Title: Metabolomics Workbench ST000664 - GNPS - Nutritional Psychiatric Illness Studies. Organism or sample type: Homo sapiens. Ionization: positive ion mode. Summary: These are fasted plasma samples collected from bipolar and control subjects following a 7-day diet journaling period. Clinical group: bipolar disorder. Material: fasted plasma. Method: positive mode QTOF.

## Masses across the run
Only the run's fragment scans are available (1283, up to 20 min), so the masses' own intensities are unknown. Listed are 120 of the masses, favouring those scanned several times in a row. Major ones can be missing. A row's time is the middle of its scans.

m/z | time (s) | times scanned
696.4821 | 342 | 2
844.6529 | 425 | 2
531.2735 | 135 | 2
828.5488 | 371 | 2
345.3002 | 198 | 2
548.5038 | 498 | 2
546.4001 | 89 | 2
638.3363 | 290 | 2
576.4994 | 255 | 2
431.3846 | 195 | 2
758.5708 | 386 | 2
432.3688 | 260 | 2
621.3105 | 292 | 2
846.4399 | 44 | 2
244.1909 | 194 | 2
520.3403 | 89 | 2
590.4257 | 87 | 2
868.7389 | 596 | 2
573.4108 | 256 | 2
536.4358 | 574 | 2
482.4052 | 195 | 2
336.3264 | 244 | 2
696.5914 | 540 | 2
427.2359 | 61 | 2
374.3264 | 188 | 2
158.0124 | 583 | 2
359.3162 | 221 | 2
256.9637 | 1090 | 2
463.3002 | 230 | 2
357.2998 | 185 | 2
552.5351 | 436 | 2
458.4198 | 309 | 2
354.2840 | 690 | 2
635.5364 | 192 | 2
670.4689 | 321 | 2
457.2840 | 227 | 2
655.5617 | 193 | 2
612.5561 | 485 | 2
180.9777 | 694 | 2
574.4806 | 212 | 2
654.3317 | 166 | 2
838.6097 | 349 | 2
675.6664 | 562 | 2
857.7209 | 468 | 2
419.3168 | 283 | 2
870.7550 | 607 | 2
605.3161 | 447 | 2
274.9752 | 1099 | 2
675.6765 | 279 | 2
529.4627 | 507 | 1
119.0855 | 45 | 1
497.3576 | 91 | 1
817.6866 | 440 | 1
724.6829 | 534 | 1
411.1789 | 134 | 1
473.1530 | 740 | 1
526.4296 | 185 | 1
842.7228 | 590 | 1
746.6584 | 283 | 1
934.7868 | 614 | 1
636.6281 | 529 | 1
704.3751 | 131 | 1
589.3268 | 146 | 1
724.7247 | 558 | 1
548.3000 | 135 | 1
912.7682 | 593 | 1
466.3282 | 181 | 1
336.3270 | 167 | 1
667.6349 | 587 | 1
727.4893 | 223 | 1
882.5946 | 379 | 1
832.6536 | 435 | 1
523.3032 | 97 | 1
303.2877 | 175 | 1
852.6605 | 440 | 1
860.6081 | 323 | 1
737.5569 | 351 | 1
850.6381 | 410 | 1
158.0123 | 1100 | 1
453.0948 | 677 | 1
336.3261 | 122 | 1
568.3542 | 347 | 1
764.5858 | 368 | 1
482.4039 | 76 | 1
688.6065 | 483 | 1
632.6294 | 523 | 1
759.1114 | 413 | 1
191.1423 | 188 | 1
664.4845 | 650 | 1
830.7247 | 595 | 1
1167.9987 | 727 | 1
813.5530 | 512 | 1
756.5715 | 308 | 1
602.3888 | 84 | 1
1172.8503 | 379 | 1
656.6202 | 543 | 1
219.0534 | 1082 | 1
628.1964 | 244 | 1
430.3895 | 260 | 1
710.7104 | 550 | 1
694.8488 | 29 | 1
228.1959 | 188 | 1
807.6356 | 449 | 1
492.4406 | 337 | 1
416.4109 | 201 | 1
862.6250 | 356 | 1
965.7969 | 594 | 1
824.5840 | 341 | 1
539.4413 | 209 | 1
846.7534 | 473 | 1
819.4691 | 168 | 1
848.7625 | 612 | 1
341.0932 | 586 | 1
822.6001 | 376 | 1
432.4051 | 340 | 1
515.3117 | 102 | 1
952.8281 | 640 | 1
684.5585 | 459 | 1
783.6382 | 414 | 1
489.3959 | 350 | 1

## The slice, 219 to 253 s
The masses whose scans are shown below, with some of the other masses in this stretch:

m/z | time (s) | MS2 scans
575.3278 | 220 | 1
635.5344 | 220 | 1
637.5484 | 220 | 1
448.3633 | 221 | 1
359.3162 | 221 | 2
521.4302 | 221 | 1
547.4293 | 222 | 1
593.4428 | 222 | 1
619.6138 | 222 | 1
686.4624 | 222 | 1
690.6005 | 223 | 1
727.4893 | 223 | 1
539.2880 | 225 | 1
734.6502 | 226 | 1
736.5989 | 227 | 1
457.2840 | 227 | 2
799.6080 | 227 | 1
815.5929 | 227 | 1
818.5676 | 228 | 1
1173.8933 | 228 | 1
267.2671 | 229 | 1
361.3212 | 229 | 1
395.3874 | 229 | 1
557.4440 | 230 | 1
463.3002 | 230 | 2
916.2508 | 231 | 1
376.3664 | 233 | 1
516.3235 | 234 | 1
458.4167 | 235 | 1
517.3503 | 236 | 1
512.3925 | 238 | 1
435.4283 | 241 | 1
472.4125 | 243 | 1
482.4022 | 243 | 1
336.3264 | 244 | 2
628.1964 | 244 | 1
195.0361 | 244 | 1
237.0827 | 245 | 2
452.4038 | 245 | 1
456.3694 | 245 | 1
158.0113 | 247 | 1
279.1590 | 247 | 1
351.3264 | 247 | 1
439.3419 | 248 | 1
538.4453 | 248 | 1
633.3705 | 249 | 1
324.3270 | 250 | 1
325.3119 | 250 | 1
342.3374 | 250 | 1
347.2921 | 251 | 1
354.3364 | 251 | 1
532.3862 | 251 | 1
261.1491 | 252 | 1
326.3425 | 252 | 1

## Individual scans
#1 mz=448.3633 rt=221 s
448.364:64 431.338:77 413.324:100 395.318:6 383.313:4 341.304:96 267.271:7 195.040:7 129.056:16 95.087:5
Best ion formula, uncertain: C24H50NO6+.
Peaks:
95.087 C7H11+
129.056 C6H9O3+
267.271 C18H35O+
341.304 C21H41O3+
395.318 C24H43O4+
413.324 C24H45O5+
431.338 C24H47O6+
448.364 precursor

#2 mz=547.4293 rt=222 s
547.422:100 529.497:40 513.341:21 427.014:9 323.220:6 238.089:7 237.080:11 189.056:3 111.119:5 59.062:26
Fragments with one fitting formula: 111.119 C8H15+, 59.062 C2H7N2+.

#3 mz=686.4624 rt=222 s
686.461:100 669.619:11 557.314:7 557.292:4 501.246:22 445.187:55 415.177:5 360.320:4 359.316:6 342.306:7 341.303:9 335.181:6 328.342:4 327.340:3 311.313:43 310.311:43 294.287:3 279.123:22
Best ion formula, uncertain: C40H64NO8+. This scan alone may not settle the call. (p = 0.75).
Peaks:
279.123 C15H19O5+
310.311 C20H40NO+
335.181 C26H23+
359.316 C21H43O4+
415.177 C23H27O7+
445.187 C24H29O8+
501.246 C28H37O8+
557.314 C32H45O8+
686.461 precursor

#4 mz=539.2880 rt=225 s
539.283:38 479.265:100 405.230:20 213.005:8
Tentative formulas, best first: C28H43O10+ 0.11.

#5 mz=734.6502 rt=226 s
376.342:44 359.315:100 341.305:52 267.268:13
Tentatively the lipid MG 18:0 (C21H42O4, [2M+NH4]+). Another ion of the same compound would help confirm this. (p = 0.70).
Peaks:
267.268 C18H35O+
341.305 C21H41O3+
359.315 C21H43O4+
376.342 C21H46NO4+

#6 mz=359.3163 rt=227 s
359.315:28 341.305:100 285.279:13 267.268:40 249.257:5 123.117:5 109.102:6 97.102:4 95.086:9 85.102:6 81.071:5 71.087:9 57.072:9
Appears at about the same time as scan 5, and together they fit one molecule, C21H42O4, as [2M+NH4]+ there and [M+H]+ here. C21H42O4, [M+H]+: MG 18:0 or an isomer (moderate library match). (monoacylglycerol).
Peaks:
71.087 C5H11+
81.071 C6H9+
85.102 C6H13+
95.086 C7H11+
97.102 C7H13+
109.102 C8H13+
123.117 C9H15+
249.257 C18H33+
267.268 C18H35O+
285.279 C18H37O2+
341.305 C21H41O3+
359.315 precursor

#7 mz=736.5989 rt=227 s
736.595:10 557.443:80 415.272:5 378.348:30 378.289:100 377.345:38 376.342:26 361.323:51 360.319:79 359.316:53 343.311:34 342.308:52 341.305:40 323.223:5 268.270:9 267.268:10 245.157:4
Tentative formulas, best first: C44H83NO5P+ 0.11.

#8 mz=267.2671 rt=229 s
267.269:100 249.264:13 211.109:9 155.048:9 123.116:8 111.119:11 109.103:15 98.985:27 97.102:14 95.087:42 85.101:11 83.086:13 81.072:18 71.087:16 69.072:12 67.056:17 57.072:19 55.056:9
Composition C18H35O+; not identified further. This scan alone may not settle the call.

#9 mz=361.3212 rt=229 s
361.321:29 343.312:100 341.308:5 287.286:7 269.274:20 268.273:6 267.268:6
Best ion formula, uncertain: C21H43O4+. The selected precursor is its M+2 isotope peak.

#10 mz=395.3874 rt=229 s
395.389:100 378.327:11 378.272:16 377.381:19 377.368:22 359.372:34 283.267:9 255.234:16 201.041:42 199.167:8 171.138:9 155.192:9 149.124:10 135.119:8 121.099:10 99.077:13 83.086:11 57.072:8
Best ion formula, uncertain: C26H51O2+.

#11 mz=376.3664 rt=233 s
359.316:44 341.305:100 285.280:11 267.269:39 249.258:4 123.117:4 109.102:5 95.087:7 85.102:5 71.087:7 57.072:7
Fragments with one fitting formula: 95.087 C7H11+, 85.102 C6H13+.

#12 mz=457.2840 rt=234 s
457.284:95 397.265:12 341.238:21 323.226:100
Precursor loses C2H4O2 to 397.265. Tentative formulas, best first: C30H37N2O2+ 0.55. If right, neutral C30H36N2O2, [M+H]+.

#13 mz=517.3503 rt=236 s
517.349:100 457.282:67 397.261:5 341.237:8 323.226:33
Composition C29H50NaO6+; not identified further. Another ion of the same compound would help confirm this. Much of the strong signal is not assigned to this ion.

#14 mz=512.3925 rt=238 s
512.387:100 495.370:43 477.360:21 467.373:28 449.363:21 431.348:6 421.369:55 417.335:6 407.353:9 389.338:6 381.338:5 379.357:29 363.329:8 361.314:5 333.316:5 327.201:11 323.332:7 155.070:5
Precursor loses NH3 to 495.370, H2O + NH3 to 477.360, CH3NO to 467.373. Tentative formulas, best first: C29H54NO6+ 0.52. If C29H54NO6+: assigned ions: 495.370 C29H51O6+, 477.360 C29H49O5+, 467.373 C28H51O5+, 449.363 C28H49O4+, 421.369 C27H49O3+, 417.335 C27H45O3+, 407.353 C26H47O3+, 381.338 C24H45O3+, 379.357 C25H47O2+, 363.329 C24H43O2+, 361.314 C24H41O2+, 333.316 C23H41O+, 323.332 C22H43O+, 155.070 C8H11O3+.

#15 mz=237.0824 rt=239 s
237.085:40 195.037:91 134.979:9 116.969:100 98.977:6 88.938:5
Reads as inorganic or metal-containing ion. (p = 0.93)

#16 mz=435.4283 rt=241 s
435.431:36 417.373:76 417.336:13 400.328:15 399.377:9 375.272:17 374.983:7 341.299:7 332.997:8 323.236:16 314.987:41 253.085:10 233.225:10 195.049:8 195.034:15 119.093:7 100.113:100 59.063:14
Best ion formula, uncertain: C28H55N2O+. This scan alone may not settle the call.

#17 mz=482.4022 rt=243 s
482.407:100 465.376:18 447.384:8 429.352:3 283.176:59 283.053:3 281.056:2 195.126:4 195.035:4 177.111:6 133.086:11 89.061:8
C25H56NO7+; most likely C25H52O7 as [M+NH4]+. No structure assigned. This scan alone may not settle the call. (p = 0.89).
Peaks:
283.176 C12H27O7+
482.407 precursor
Structure candidates for C25H52O7 [M+NH4]+, most likely first:
CCCCCCCCCCCCCOCCOCCOCCOCCOCCOCCO: 0.21
CCCCCCCCCCCC(C)OCCOCCOCCOCCOCCOCCO (in silico): 0.07
none of these: 0.72

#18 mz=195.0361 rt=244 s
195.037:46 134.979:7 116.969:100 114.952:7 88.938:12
Reads as inorganic or metal-containing ion. (p = 0.80)

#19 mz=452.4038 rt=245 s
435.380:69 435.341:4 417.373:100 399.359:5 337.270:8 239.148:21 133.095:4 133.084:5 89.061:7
Precursor loses NH3 to 435.380. Fragments with one fitting formula: 89.061 C4H9O2+.

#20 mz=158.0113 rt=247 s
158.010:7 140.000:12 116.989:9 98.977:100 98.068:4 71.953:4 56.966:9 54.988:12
Reads as inorganic or metal-containing ion. (p = 0.80)

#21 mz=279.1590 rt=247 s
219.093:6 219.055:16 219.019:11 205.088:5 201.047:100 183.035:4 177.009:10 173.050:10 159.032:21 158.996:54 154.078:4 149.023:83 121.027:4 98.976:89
Probably not a sample metabolite as such: calcium adduct ion, CaC10H27N2O4+. (p = 0.73)

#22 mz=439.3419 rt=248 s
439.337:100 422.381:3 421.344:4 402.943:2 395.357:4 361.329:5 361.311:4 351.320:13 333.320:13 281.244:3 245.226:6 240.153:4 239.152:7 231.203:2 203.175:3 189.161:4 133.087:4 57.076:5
No annotation.

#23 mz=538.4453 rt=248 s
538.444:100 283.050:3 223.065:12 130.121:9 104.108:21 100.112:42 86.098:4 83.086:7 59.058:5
Fragments with one fitting formula: 104.108 C5H14NO+, 100.112 C6H14N+, 86.098 C5H12N+, 83.086 C6H11+. Commonly read as 104.108 (choline), though other structures fit.

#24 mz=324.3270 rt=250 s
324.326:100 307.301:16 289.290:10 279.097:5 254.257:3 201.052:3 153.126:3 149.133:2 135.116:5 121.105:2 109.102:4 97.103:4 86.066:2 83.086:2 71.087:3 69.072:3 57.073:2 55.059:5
Tentatively the lipid FA 21:1 amide (C21H41NO, [M+H]+). (p = 0.59).
Peaks:
71.087 C5H11+
83.086 C6H11+
97.103 C7H13+
109.102 C8H13+
135.116 C10H15+
149.133 C11H17+
289.290 C21H37+
307.301 C21H39O+
324.326 precursor

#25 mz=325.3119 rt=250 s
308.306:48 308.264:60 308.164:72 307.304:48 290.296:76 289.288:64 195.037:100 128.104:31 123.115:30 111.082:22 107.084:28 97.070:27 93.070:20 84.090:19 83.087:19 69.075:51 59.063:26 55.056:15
Best ion formula, uncertain: C21H41O2+. This scan alone may not settle the call.

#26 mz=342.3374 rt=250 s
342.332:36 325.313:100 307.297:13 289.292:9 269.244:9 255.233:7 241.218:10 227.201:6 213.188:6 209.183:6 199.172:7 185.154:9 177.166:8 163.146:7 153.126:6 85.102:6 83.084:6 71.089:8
Best ion formula, uncertain: C21H44NO2+. (p = 0.80).
Peaks:
85.102 C6H13+
177.166 C13H21+
185.154 C11H21O2+
227.201 C14H27O2+
241.218 C15H29O2+
255.233 C16H31O2+
289.292 C21H37+
325.313 C21H41O2+

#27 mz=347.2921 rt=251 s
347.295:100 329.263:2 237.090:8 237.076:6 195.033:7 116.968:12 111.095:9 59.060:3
Best ion formula, uncertain: C21H40NaO2+. Another ion of the same compound would help confirm this.

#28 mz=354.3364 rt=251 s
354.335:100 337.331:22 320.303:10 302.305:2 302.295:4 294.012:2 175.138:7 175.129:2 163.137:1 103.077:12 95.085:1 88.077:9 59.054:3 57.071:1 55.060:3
Composition C22H44NO2+; not identified further. This scan alone may not settle the call.

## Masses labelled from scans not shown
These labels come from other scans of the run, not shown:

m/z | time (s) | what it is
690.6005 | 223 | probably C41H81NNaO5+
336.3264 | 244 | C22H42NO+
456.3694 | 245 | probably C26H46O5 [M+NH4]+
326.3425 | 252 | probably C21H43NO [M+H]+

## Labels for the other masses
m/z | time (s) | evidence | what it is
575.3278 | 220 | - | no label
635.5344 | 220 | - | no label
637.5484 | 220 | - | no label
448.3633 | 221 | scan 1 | tentatively C24H50NO6+
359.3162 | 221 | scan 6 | tentatively MG 18:0 or an isomer, C21H42O4 [M+H]+
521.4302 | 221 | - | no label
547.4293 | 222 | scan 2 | no label
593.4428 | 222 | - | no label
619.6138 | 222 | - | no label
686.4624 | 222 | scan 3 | tentatively C40H64NO8+
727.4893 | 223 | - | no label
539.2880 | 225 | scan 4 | no label
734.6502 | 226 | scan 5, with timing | probably [2M+NH4]+ of the molecule that gives 359.3162 (tentatively MG 18:0 or an isomer)
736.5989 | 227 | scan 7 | no label
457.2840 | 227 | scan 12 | no label
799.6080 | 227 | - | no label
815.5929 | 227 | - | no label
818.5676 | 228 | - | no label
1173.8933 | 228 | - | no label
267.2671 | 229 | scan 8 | probably C18H35O+
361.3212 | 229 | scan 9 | perhaps an isotope peak of C21H43O4+
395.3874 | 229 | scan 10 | tentatively C26H51O2+
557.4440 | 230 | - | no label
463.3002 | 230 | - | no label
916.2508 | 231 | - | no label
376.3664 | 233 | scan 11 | no label
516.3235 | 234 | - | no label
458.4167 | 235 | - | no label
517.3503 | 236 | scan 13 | probably C29H50NaO6+ (the spectrum may be mixed)
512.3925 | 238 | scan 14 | no label
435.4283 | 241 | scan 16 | tentatively C28H55N2O+
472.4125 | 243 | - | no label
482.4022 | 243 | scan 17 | probably C25H52O7 [M+NH4]+
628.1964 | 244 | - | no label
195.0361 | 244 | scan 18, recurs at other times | probably an inorganic or metal-containing ion (perhaps background, or a peak's tail)
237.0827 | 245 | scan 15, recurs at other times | probably an inorganic or metal-containing ion (perhaps background, or a peak's tail)
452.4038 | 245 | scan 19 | no label
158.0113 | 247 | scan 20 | probably an inorganic or metal-containing ion
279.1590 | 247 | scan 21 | probably a calcium adduct ion
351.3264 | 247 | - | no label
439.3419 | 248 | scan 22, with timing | probably [M+H]+ of the molecule that gives 456.3694 (C26H46O5)
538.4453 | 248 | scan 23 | no label
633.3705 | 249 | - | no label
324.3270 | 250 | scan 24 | tentatively FA 21:1 amide, C21H41NO [M+H]+, usually a lab contaminant
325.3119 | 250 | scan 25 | tentatively C21H41O2+
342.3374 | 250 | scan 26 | tentatively C21H44NO2+
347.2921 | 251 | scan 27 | tentatively C21H40NaO2+
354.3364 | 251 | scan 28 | probably C22H44NO2+
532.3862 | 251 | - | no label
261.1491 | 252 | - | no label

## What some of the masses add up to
- At 221 s, 2 masses probably come from one molecule, tentatively MG 18:0 or an isomer (C21H42O4): 359.3162 [M+H]+ and 734.6502 [2M+NH4]+.
- At 245 s, 2 masses probably come from one molecule, C26H46O5: 456.3694 [M+NH4]+ and 439.3419 [M+H]+.